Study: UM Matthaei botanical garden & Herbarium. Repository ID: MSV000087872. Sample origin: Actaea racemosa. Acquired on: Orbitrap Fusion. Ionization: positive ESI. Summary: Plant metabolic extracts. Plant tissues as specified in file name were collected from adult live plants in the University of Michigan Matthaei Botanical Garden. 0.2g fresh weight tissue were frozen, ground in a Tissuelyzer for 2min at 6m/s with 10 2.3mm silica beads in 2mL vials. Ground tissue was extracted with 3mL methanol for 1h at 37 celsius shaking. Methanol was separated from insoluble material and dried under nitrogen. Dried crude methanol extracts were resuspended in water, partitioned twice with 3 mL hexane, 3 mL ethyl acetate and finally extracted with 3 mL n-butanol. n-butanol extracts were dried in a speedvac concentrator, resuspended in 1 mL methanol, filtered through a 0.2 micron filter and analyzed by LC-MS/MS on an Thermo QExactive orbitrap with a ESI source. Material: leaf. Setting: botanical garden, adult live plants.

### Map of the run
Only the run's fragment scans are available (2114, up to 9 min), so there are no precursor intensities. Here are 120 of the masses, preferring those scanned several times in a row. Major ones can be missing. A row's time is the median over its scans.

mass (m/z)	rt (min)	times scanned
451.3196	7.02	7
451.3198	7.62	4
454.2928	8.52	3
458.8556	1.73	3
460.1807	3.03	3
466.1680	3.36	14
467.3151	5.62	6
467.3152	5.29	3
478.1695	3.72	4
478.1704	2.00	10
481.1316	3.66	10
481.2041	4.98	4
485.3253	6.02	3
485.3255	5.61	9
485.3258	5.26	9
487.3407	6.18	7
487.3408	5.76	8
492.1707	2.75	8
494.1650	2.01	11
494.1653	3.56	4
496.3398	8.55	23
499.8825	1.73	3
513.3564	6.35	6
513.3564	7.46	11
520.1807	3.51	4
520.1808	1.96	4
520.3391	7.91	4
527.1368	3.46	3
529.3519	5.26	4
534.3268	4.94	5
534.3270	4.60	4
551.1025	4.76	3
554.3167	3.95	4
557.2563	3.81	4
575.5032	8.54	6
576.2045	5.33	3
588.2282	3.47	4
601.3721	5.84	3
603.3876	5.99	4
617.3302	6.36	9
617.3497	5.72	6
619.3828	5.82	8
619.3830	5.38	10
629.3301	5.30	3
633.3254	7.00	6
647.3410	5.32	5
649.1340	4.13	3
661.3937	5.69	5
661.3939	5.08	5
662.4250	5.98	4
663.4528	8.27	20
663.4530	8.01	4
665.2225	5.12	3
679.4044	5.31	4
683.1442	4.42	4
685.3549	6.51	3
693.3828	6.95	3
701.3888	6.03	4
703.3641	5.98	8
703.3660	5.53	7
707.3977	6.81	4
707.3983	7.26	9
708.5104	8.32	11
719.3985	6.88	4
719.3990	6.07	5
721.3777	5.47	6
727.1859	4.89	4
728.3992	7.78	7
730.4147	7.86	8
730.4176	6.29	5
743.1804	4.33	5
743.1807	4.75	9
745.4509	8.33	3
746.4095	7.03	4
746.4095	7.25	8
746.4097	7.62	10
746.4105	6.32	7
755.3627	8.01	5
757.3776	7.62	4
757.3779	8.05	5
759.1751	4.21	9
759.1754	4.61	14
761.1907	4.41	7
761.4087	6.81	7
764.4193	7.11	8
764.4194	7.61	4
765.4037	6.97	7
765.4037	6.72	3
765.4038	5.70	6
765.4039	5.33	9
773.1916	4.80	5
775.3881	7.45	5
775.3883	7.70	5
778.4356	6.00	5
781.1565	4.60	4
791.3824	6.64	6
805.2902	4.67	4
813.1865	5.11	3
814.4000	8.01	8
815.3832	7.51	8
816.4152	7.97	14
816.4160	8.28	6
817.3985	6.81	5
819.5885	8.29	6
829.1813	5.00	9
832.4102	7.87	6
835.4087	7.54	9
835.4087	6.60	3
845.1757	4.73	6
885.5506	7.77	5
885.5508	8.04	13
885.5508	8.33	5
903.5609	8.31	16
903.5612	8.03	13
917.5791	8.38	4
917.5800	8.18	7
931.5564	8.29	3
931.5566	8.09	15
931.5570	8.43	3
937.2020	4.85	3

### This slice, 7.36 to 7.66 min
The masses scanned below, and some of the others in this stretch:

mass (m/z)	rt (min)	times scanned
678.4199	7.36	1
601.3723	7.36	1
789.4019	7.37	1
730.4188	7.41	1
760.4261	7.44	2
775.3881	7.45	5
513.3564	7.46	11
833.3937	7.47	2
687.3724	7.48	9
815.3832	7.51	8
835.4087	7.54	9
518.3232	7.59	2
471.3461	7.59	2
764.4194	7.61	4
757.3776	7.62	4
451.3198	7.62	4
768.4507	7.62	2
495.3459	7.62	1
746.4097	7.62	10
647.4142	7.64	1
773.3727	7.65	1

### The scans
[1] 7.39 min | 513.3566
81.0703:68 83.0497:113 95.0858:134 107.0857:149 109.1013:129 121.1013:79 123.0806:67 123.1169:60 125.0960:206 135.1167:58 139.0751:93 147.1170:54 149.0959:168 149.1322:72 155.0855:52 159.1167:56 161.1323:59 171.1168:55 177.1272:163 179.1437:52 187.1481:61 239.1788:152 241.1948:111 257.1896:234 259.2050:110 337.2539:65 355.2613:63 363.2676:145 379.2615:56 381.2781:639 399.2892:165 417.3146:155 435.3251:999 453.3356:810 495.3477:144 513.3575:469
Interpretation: The ion is C32H49O5+.
Peak assignments:
- m/z 81.0703 C6H9+
- m/z 83.0497 C5H7O+
- m/z 95.0858 C7H11+
- m/z 107.0857 C8H11+
- m/z 109.1013 C8H13+
- m/z 123.0806 C8H11O+
- m/z 123.1169 C9H15+
- m/z 125.0960 C8H13O+
- m/z 135.1167 C10H15+
- m/z 139.0751 C8H11O2+
- m/z 147.1170 C11H15+
- m/z 149.0959 C10H13O+
- m/z 149.1322 C11H17+
- m/z 155.0855 C12H11+
- m/z 159.1167 C12H15+
- m/z 161.1323 C12H17+
- m/z 171.1168 C13H15+
- m/z 177.1272 C12H17O+
- m/z 179.1437 C12H19O+
- m/z 187.1481 C14H19+
- m/z 239.1788 C18H23+
- m/z 241.1948 C18H25+
- m/z 257.1896 C18H25O+
- m/z 259.2050 C18H27O+
- m/z 337.2539 C24H33O+
- m/z 363.2676 C26H35O+
- m/z 381.2781 C26H37O2+
- m/z 399.2892 C26H39O3+
- m/z 417.3146 C30H41O+
- m/z 435.3251 C30H43O2+
- m/z 453.3356 C30H45O3+
- m/z 495.3477 C32H47O4+
- m/z 513.3575 C32H49O5+ precursor

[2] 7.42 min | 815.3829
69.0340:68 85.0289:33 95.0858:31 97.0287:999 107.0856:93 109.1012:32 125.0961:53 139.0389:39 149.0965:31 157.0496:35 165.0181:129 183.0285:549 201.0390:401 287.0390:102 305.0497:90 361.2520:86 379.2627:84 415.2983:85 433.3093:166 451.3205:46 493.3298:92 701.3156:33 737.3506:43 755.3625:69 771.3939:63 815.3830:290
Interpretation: Best ion formula, uncertain: C41H60NaO15+. Another ion of the same compound would help confirm this.
Peak assignments:
- m/z 69.0340 C4H5O+
- m/z 97.0287 C5H5O2+
- m/z 107.0856 C8H11+
- m/z 125.0961 C8H13O+
- m/z 165.0181 C8H5O4+
- m/z 183.0285 C8H7O5+
- m/z 201.0390 C8H9O6+
- m/z 755.3625 C39H56NaO13+
- m/z 771.3939 C40H60NaO13+
- m/z 815.3830 C41H60NaO15+ precursor

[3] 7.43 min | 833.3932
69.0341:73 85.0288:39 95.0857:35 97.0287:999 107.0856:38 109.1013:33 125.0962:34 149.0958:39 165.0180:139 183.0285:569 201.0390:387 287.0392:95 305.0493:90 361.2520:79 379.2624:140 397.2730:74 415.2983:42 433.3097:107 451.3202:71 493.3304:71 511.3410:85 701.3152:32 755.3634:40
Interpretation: Ion C43H61O16+, likely [M+H]+ of C43H60O16; structure open.
Peak assignments:
- m/z 69.0341 C4H5O+
- m/z 97.0287 C5H5O2+
- m/z 165.0180 C8H5O4+
- m/z 183.0285 C8H7O5+
- m/z 201.0390 C8H9O6+
- m/z 287.0392 C11H11O9+
- m/z 305.0493 C11H13O10+
- m/z 361.2520 C26H33O+
- m/z 379.2624 C26H35O2+
- m/z 397.2730 C26H37O3+
- m/z 415.2983 C30H39O+
- m/z 433.3097 C30H41O2+
- m/z 451.3202 C30H43O3+
- m/z 493.3304 C32H45O4+
- m/z 511.3410 C32H47O5+
- m/z 755.3634 C41H55O13+

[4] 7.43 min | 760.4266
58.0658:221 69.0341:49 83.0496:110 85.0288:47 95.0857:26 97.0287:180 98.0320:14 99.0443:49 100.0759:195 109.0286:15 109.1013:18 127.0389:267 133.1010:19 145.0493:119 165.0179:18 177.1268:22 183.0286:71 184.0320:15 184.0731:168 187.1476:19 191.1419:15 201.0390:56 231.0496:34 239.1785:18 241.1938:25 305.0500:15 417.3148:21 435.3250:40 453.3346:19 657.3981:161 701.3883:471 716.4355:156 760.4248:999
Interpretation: Precursor loses CO2 to 716.4355. Fragments with one fitting formula: 100.0759 C5H10NO+, 99.0443 C5H7O2+, 97.0287 C5H5O2+, 95.0857 C7H11+, 85.0288 C4H5O2+, 83.0496 C5H7O+, 69.0341 C4H5O+, 58.0658 C3H8N+. No confident formula. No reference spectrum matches.

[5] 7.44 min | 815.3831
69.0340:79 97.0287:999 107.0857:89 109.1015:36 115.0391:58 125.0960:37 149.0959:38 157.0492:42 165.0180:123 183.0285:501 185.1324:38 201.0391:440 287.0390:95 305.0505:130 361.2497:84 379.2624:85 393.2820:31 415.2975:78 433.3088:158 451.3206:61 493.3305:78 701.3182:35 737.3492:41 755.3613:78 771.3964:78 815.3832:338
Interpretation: Appears at about the same time as scan 3, and the two masses fit one molecule, C43H60O16, as [M+H]+ there and [M+H-H2O]+ here. From this scan alone: The ion is C41H60NaO15+. Another ion of the same compound would help confirm this.
Peak assignments:
- m/z 69.0340 C4H5O+
- m/z 97.0287 C5H5O2+
- m/z 107.0857 C8H11+
- m/z 115.0391 C5H7O3+
- m/z 157.0492 C7H9O4+
- m/z 165.0180 C8H5O4+
- m/z 183.0285 C8H7O5+
- m/z 201.0391 C8H9O6+
- m/z 305.0505 C11H13O10+
- m/z 361.2497 C24H34NaO+
- m/z 415.2975 C28H40NaO+
- m/z 737.3492 C39H54NaO12+
- m/z 755.3613 C39H56NaO13+
- m/z 771.3964 C40H60NaO13+
- m/z 815.3832 C41H60NaO15+ precursor

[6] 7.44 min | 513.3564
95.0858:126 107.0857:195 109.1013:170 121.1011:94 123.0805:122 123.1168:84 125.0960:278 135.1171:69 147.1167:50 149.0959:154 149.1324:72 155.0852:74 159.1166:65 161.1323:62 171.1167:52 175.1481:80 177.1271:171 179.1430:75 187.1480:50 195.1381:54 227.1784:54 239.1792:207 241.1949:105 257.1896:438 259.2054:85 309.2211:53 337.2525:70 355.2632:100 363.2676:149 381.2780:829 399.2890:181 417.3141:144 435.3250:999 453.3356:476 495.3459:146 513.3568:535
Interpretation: The ion is C32H49O5+.
Peak assignments:
- m/z 95.0858 C7H11+
- m/z 107.0857 C8H11+
- m/z 109.1013 C8H13+
- m/z 123.0805 C8H11O+
- m/z 123.1168 C9H15+
- m/z 125.0960 C8H13O+
- m/z 135.1171 C10H15+
- m/z 147.1167 C11H15+
- m/z 149.0959 C10H13O+
- m/z 149.1324 C11H17+
- m/z 155.0852 C12H11+
- m/z 159.1166 C12H15+
- m/z 161.1323 C12H17+
- m/z 171.1167 C13H15+
- m/z 175.1481 C13H19+
- m/z 177.1271 C12H17O+
- m/z 179.1430 C12H19O+
- m/z 187.1480 C14H19+
- m/z 195.1381 C12H19O2+
- m/z 239.1792 C18H23+
- m/z 241.1949 C18H25+
- m/z 257.1896 C18H25O+
- m/z 259.2054 C18H27O+
- m/z 309.2211 C22H29O+
- m/z 337.2525 C24H33O+
- m/z 355.2632 C24H35O2+
- m/z 363.2676 C26H35O+
- m/z 381.2780 C26H37O2+
- m/z 399.2890 C26H39O3+
- m/z 417.3141 C30H41O+
- m/z 435.3250 C30H43O2+
- m/z 453.3356 C30H45O3+
- m/z 495.3459 C32H47O4+
- m/z 513.3568 C32H49O5+ precursor

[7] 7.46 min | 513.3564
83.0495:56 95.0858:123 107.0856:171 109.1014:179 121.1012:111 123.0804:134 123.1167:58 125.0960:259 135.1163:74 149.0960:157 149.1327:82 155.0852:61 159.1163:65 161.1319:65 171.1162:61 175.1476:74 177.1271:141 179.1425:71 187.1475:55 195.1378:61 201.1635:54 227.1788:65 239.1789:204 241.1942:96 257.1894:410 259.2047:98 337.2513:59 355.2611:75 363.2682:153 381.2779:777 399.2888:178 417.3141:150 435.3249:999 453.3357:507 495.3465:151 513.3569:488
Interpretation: The ion is C32H49O5+.
Peak assignments:
- m/z 83.0495 C5H7O+
- m/z 95.0858 C7H11+
- m/z 107.0856 C8H11+
- m/z 109.1014 C8H13+
- m/z 123.0804 C8H11O+
- m/z 123.1167 C9H15+
- m/z 125.0960 C8H13O+
- m/z 135.1163 C10H15+
- m/z 149.0960 C10H13O+
- m/z 149.1327 C11H17+
- m/z 155.0852 C12H11+
- m/z 159.1163 C12H15+
- m/z 161.1319 C12H17+
- m/z 171.1162 C13H15+
- m/z 175.1476 C13H19+
- m/z 177.1271 C12H17O+
- m/z 179.1425 C12H19O+
- m/z 187.1475 C14H19+
- m/z 195.1378 C12H19O2+
- m/z 201.1635 C15H21+
- m/z 227.1788 C17H23+
- m/z 239.1789 C18H23+
- m/z 241.1942 C18H25+
- m/z 257.1894 C18H25O+
- m/z 259.2047 C18H27O+
- m/z 337.2513 C24H33O+
- m/z 363.2682 C26H35O+
- m/z 381.2779 C26H37O2+
- m/z 399.2888 C26H39O3+
- m/z 417.3141 C30H41O+
- m/z 435.3249 C30H43O2+
- m/z 453.3357 C30H45O3+
- m/z 495.3465 C32H47O4+
- m/z 513.3569 C32H49O5+ precursor

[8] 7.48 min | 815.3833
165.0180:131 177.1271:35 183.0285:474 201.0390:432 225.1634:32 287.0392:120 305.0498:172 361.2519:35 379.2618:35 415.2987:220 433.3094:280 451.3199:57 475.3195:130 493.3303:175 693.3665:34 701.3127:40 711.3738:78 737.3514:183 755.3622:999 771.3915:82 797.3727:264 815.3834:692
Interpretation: Comes out with scan 3, and together they fit one molecule, C43H60O16, as [M+H]+ there and [M+H-H2O]+ here. Going by this scan only: The ion is C41H60NaO15+. Another ion of the same compound would help confirm this.
Peak assignments:
- m/z 165.0180 C8H5O4+
- m/z 183.0285 C8H7O5+
- m/z 201.0390 C8H9O6+
- m/z 755.3622 C39H56NaO13+
- m/z 771.3915 C40H60NaO13+
- m/z 797.3727 C41H58NaO14+
- m/z 815.3834 C41H60NaO15+ precursor

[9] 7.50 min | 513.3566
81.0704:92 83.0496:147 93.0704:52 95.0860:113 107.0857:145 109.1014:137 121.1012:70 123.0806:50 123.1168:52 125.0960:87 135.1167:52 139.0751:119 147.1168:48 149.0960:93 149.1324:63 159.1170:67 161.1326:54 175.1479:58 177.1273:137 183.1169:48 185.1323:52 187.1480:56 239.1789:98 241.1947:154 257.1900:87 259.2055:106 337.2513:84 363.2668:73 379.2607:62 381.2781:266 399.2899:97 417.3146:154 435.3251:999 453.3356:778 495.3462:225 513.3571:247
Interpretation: The ion is C32H49O5+.
Peak assignments:
- m/z 81.0704 C6H9+
- m/z 83.0496 C5H7O+
- m/z 93.0704 C7H9+
- m/z 95.0860 C7H11+
- m/z 107.0857 C8H11+
- m/z 109.1014 C8H13+
- m/z 123.0806 C8H11O+
- m/z 123.1168 C9H15+
- m/z 125.0960 C8H13O+
- m/z 135.1167 C10H15+
- m/z 139.0751 C8H11O2+
- m/z 147.1168 C11H15+
- m/z 149.0960 C10H13O+
- m/z 149.1324 C11H17+
- m/z 159.1170 C12H15+
- m/z 161.1326 C12H17+
- m/z 175.1479 C13H19+
- m/z 177.1273 C12H17O+
- m/z 183.1169 C14H15+
- m/z 185.1323 C14H17+
- m/z 187.1480 C14H19+
- m/z 239.1789 C18H23+
- m/z 241.1947 C18H25+
- m/z 257.1900 C18H25O+
- m/z 259.2055 C18H27O+
- m/z 337.2513 C24H33O+
- m/z 363.2668 C26H35O+
- m/z 381.2781 C26H37O2+
- m/z 399.2899 C26H39O3+
- m/z 417.3146 C30H41O+
- m/z 435.3251 C30H43O2+
- m/z 453.3356 C30H45O3+
- m/z 495.3462 C32H47O4+
- m/z 513.3571 C32H49O5+ precursor

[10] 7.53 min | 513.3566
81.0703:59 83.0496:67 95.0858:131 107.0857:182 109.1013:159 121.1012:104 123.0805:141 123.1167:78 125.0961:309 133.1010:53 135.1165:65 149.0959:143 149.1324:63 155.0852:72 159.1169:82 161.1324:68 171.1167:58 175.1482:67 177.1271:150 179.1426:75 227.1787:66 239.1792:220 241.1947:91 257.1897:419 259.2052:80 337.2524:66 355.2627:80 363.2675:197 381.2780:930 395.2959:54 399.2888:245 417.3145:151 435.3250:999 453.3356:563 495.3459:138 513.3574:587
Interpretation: The ion is C32H49O5+.
Peak assignments:
- m/z 81.0703 C6H9+
- m/z 83.0496 C5H7O+
- m/z 95.0858 C7H11+
- m/z 107.0857 C8H11+
- m/z 109.1013 C8H13+
- m/z 123.0805 C8H11O+
- m/z 123.1167 C9H15+
- m/z 125.0961 C8H13O+
- m/z 133.1010 C10H13+
- m/z 135.1165 C10H15+
- m/z 149.0959 C10H13O+
- m/z 149.1324 C11H17+
- m/z 155.0852 C12H11+
- m/z 159.1169 C12H15+
- m/z 161.1324 C12H17+
- m/z 171.1167 C13H15+
- m/z 175.1482 C13H19+
- m/z 177.1271 C12H17O+
- m/z 179.1426 C12H19O+
- m/z 227.1787 C17H23+
- m/z 239.1792 C18H23+
- m/z 241.1947 C18H25+
- m/z 257.1897 C18H25O+
- m/z 259.2052 C18H27O+
- m/z 337.2524 C24H33O+
- m/z 355.2627 C24H35O2+
- m/z 363.2675 C26H35O+
- m/z 381.2780 C26H37O2+
- m/z 395.2959 C27H39O2+
- m/z 399.2888 C26H39O3+
- m/z 417.3145 C30H41O+
- m/z 435.3250 C30H43O2+
- m/z 453.3356 C30H45O3+
- m/z 495.3459 C32H47O4+
- m/z 513.3574 C32H49O5+ precursor

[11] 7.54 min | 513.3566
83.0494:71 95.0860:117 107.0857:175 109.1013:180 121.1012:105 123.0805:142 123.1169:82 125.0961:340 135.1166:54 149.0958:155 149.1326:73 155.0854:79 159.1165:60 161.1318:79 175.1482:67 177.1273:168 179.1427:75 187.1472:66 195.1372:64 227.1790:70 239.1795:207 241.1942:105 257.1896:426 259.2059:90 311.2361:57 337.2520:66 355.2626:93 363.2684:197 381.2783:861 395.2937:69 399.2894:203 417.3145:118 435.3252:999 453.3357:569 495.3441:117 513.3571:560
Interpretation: The ion is C32H49O5+.
Peak assignments:
- m/z 83.0494 C5H7O+
- m/z 95.0860 C7H11+
- m/z 107.0857 C8H11+
- m/z 109.1013 C8H13+
- m/z 123.0805 C8H11O+
- m/z 123.1169 C9H15+
- m/z 125.0961 C8H13O+
- m/z 135.1166 C10H15+
- m/z 149.0958 C10H13O+
- m/z 149.1326 C11H17+
- m/z 155.0854 C12H11+
- m/z 159.1165 C12H15+
- m/z 161.1318 C12H17+
- m/z 175.1482 C13H19+
- m/z 177.1273 C12H17O+
- m/z 179.1427 C12H19O+
- m/z 195.1372 C12H19O2+
- m/z 227.1790 C17H23+
- m/z 239.1795 C18H23+
- m/z 241.1942 C18H25+
- m/z 257.1896 C18H25O+
- m/z 259.2059 C18H27O+
- m/z 311.2361 C22H31O+
- m/z 337.2520 C24H33O+
- m/z 355.2626 C24H35O2+
- m/z 363.2684 C26H35O+
- m/z 381.2783 C26H37O2+
- m/z 395.2937 C27H39O2+
- m/z 399.2894 C26H39O3+
- m/z 417.3145 C30H41O+
- m/z 435.3252 C30H43O2+
- m/z 453.3357 C30H45O3+
- m/z 513.3571 C32H49O5+ precursor

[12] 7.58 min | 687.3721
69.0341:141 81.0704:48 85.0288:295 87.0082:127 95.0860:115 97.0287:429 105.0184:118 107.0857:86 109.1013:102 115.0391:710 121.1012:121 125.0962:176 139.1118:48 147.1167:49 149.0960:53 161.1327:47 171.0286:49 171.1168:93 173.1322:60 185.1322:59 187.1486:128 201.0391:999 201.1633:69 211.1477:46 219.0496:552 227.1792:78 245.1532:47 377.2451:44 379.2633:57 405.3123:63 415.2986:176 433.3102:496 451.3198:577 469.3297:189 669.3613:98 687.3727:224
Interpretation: Best ion formula, uncertain: C38H55O11+.
Peak assignments:
- m/z 69.0341 C4H5O+
- m/z 81.0704 C6H9+
- m/z 85.0288 C4H5O2+
- m/z 87.0082 C3H3O3+
- m/z 95.0860 C7H11+
- m/z 97.0287 C5H5O2+
- m/z 105.0184 C3H5O4+
- m/z 107.0857 C8H11+
- m/z 109.1013 C8H13+
- m/z 115.0391 C5H7O3+
- m/z 125.0962 C8H13O+
- m/z 139.1118 C9H15O+
- m/z 147.1167 C11H15+
- m/z 149.0960 C10H13O+
- m/z 161.1327 C12H17+
- m/z 171.0286 C7H7O5+
- m/z 171.1168 C13H15+
- m/z 173.1322 C13H17+
- m/z 185.1322 C14H17+
- m/z 187.1486 C14H19+
- m/z 201.0391 C8H9O6+
- m/z 201.1633 C15H21+
- m/z 211.1477 C16H19+
- m/z 219.0496 C8H11O7+
- m/z 227.1792 C17H23+
- m/z 245.1532 C16H21O2+
- m/z 379.2633 C26H35O2+
- m/z 415.2986 C30H39O+
- m/z 433.3102 C30H41O2+
- m/z 451.3198 C30H43O3+
- m/z 469.3297 C30H45O4+
- m/z 669.3613 C38H53O10+
- m/z 687.3727 C38H55O11+ precursor

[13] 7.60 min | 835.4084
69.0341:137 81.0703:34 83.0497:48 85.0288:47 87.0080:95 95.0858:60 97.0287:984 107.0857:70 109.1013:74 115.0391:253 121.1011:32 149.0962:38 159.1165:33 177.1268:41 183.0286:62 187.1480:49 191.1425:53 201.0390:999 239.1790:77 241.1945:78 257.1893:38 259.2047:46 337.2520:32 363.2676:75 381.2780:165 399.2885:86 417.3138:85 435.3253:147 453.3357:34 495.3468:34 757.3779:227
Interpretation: Best ion formula, uncertain: C41H64NaO16+. Another ion of the same compound would help confirm this.
Peak assignments:
- m/z 69.0341 C4H5O+
- m/z 83.0497 C5H7O+
- m/z 85.0288 C4H5O2+
- m/z 87.0080 C3H3O3+
- m/z 95.0858 C7H11+
- m/z 97.0287 C5H5O2+
- m/z 107.0857 C8H11+
- m/z 109.1013 C8H13+
- m/z 115.0391 C5H7O3+
- m/z 177.1268 C12H17O+
- m/z 183.0286 C8H7O5+
- m/z 187.1480 C14H19+
- m/z 191.1425 C13H19O+
- m/z 201.0390 C8H9O6+
- m/z 239.1790 C18H23+
- m/z 241.1945 C18H25+

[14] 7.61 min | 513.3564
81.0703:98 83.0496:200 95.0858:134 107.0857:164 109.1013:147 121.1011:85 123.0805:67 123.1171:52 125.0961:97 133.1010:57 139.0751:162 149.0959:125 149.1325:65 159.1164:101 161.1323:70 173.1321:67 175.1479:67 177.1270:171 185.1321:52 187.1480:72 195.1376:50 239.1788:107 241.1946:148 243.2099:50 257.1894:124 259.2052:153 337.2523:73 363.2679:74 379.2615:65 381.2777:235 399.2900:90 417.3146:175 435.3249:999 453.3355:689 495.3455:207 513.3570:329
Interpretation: The ion is C32H49O5+.
Peak assignments:
- m/z 81.0703 C6H9+
- m/z 83.0496 C5H7O+
- m/z 95.0858 C7H11+
- m/z 107.0857 C8H11+
- m/z 109.1013 C8H13+
- m/z 123.0805 C8H11O+
- m/z 123.1171 C9H15+
- m/z 125.0961 C8H13O+
- m/z 133.1010 C10H13+
- m/z 139.0751 C8H11O2+
- m/z 149.0959 C10H13O+
- m/z 149.1325 C11H17+
- m/z 159.1164 C12H15+
- m/z 161.1323 C12H17+
- m/z 173.1321 C13H17+
- m/z 175.1479 C13H19+
- m/z 177.1270 C12H17O+
- m/z 185.1321 C14H17+
- m/z 187.1480 C14H19+
- m/z 195.1376 C12H19O2+
- m/z 239.1788 C18H23+
- m/z 241.1946 C18H25+
- m/z 243.2099 C18H27+
- m/z 257.1894 C18H25O+
- m/z 259.2052 C18H27O+
- m/z 337.2523 C24H33O+
- m/z 363.2679 C26H35O+
- m/z 379.2615 C26H35O2+
- m/z 381.2777 C26H37O2+
- m/z 399.2900 C26H39O3+
- m/z 417.3146 C30H41O+
- m/z 435.3249 C30H43O2+
- m/z 453.3355 C30H45O3+
- m/z 495.3455 C32H47O4+
- m/z 513.3570 C32H49O5+ precursor

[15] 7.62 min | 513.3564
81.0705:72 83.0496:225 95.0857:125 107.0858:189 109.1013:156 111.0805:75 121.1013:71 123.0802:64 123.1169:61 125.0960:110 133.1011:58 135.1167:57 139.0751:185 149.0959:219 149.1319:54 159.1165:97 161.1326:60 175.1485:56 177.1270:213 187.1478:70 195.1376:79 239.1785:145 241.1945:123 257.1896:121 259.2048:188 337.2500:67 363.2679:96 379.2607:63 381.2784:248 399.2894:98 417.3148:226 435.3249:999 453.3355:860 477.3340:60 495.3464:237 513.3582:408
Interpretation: The ion is C32H49O5+.
Peak assignments:
- m/z 81.0705 C6H9+
- m/z 83.0496 C5H7O+
- m/z 95.0857 C7H11+
- m/z 107.0858 C8H11+
- m/z 109.1013 C8H13+
- m/z 111.0805 C7H11O+
- m/z 123.0802 C8H11O+
- m/z 123.1169 C9H15+
- m/z 125.0960 C8H13O+
- m/z 133.1011 C10H13+
- m/z 135.1167 C10H15+
- m/z 139.0751 C8H11O2+
- m/z 149.0959 C10H13O+
- m/z 149.1319 C11H17+
- m/z 159.1165 C12H15+
- m/z 161.1326 C12H17+
- m/z 175.1485 C13H19+
- m/z 177.1270 C12H17O+
- m/z 187.1478 C14H19+
- m/z 195.1376 C12H19O2+
- m/z 239.1785 C18H23+
- m/z 241.1945 C18H25+
- m/z 257.1896 C18H25O+
- m/z 259.2048 C18H27O+
- m/z 363.2679 C26H35O+
- m/z 381.2784 C26H37O2+
- m/z 399.2894 C26H39O3+
- m/z 417.3148 C30H41O+
- m/z 435.3249 C30H43O2+
- m/z 453.3355 C30H45O3+
- m/z 495.3464 C32H47O4+
- m/z 513.3582 C32H49O5+ precursor

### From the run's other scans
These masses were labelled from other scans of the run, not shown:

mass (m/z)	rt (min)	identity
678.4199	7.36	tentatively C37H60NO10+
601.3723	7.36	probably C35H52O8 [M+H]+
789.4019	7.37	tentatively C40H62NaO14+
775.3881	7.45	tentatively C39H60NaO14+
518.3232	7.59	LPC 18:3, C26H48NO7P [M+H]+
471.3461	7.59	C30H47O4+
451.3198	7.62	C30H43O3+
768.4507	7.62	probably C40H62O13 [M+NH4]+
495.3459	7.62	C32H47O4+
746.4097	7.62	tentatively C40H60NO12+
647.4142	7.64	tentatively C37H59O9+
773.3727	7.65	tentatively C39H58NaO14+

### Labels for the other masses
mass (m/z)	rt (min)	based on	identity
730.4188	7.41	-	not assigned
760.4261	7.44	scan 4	not assigned
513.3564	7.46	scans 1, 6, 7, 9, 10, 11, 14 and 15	C32H49O5+
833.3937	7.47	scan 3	probably C43H60O16 [M+H]+
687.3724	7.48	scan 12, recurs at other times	tentatively C38H55O11+ (perhaps background, or a peak's tail)
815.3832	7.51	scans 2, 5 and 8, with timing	tentatively C41H60NaO15+, though it may just be [M+H-H2O]+ of the molecule that gives 833.3937 (C43H60O16)
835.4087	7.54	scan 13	tentatively C41H64NaO16+
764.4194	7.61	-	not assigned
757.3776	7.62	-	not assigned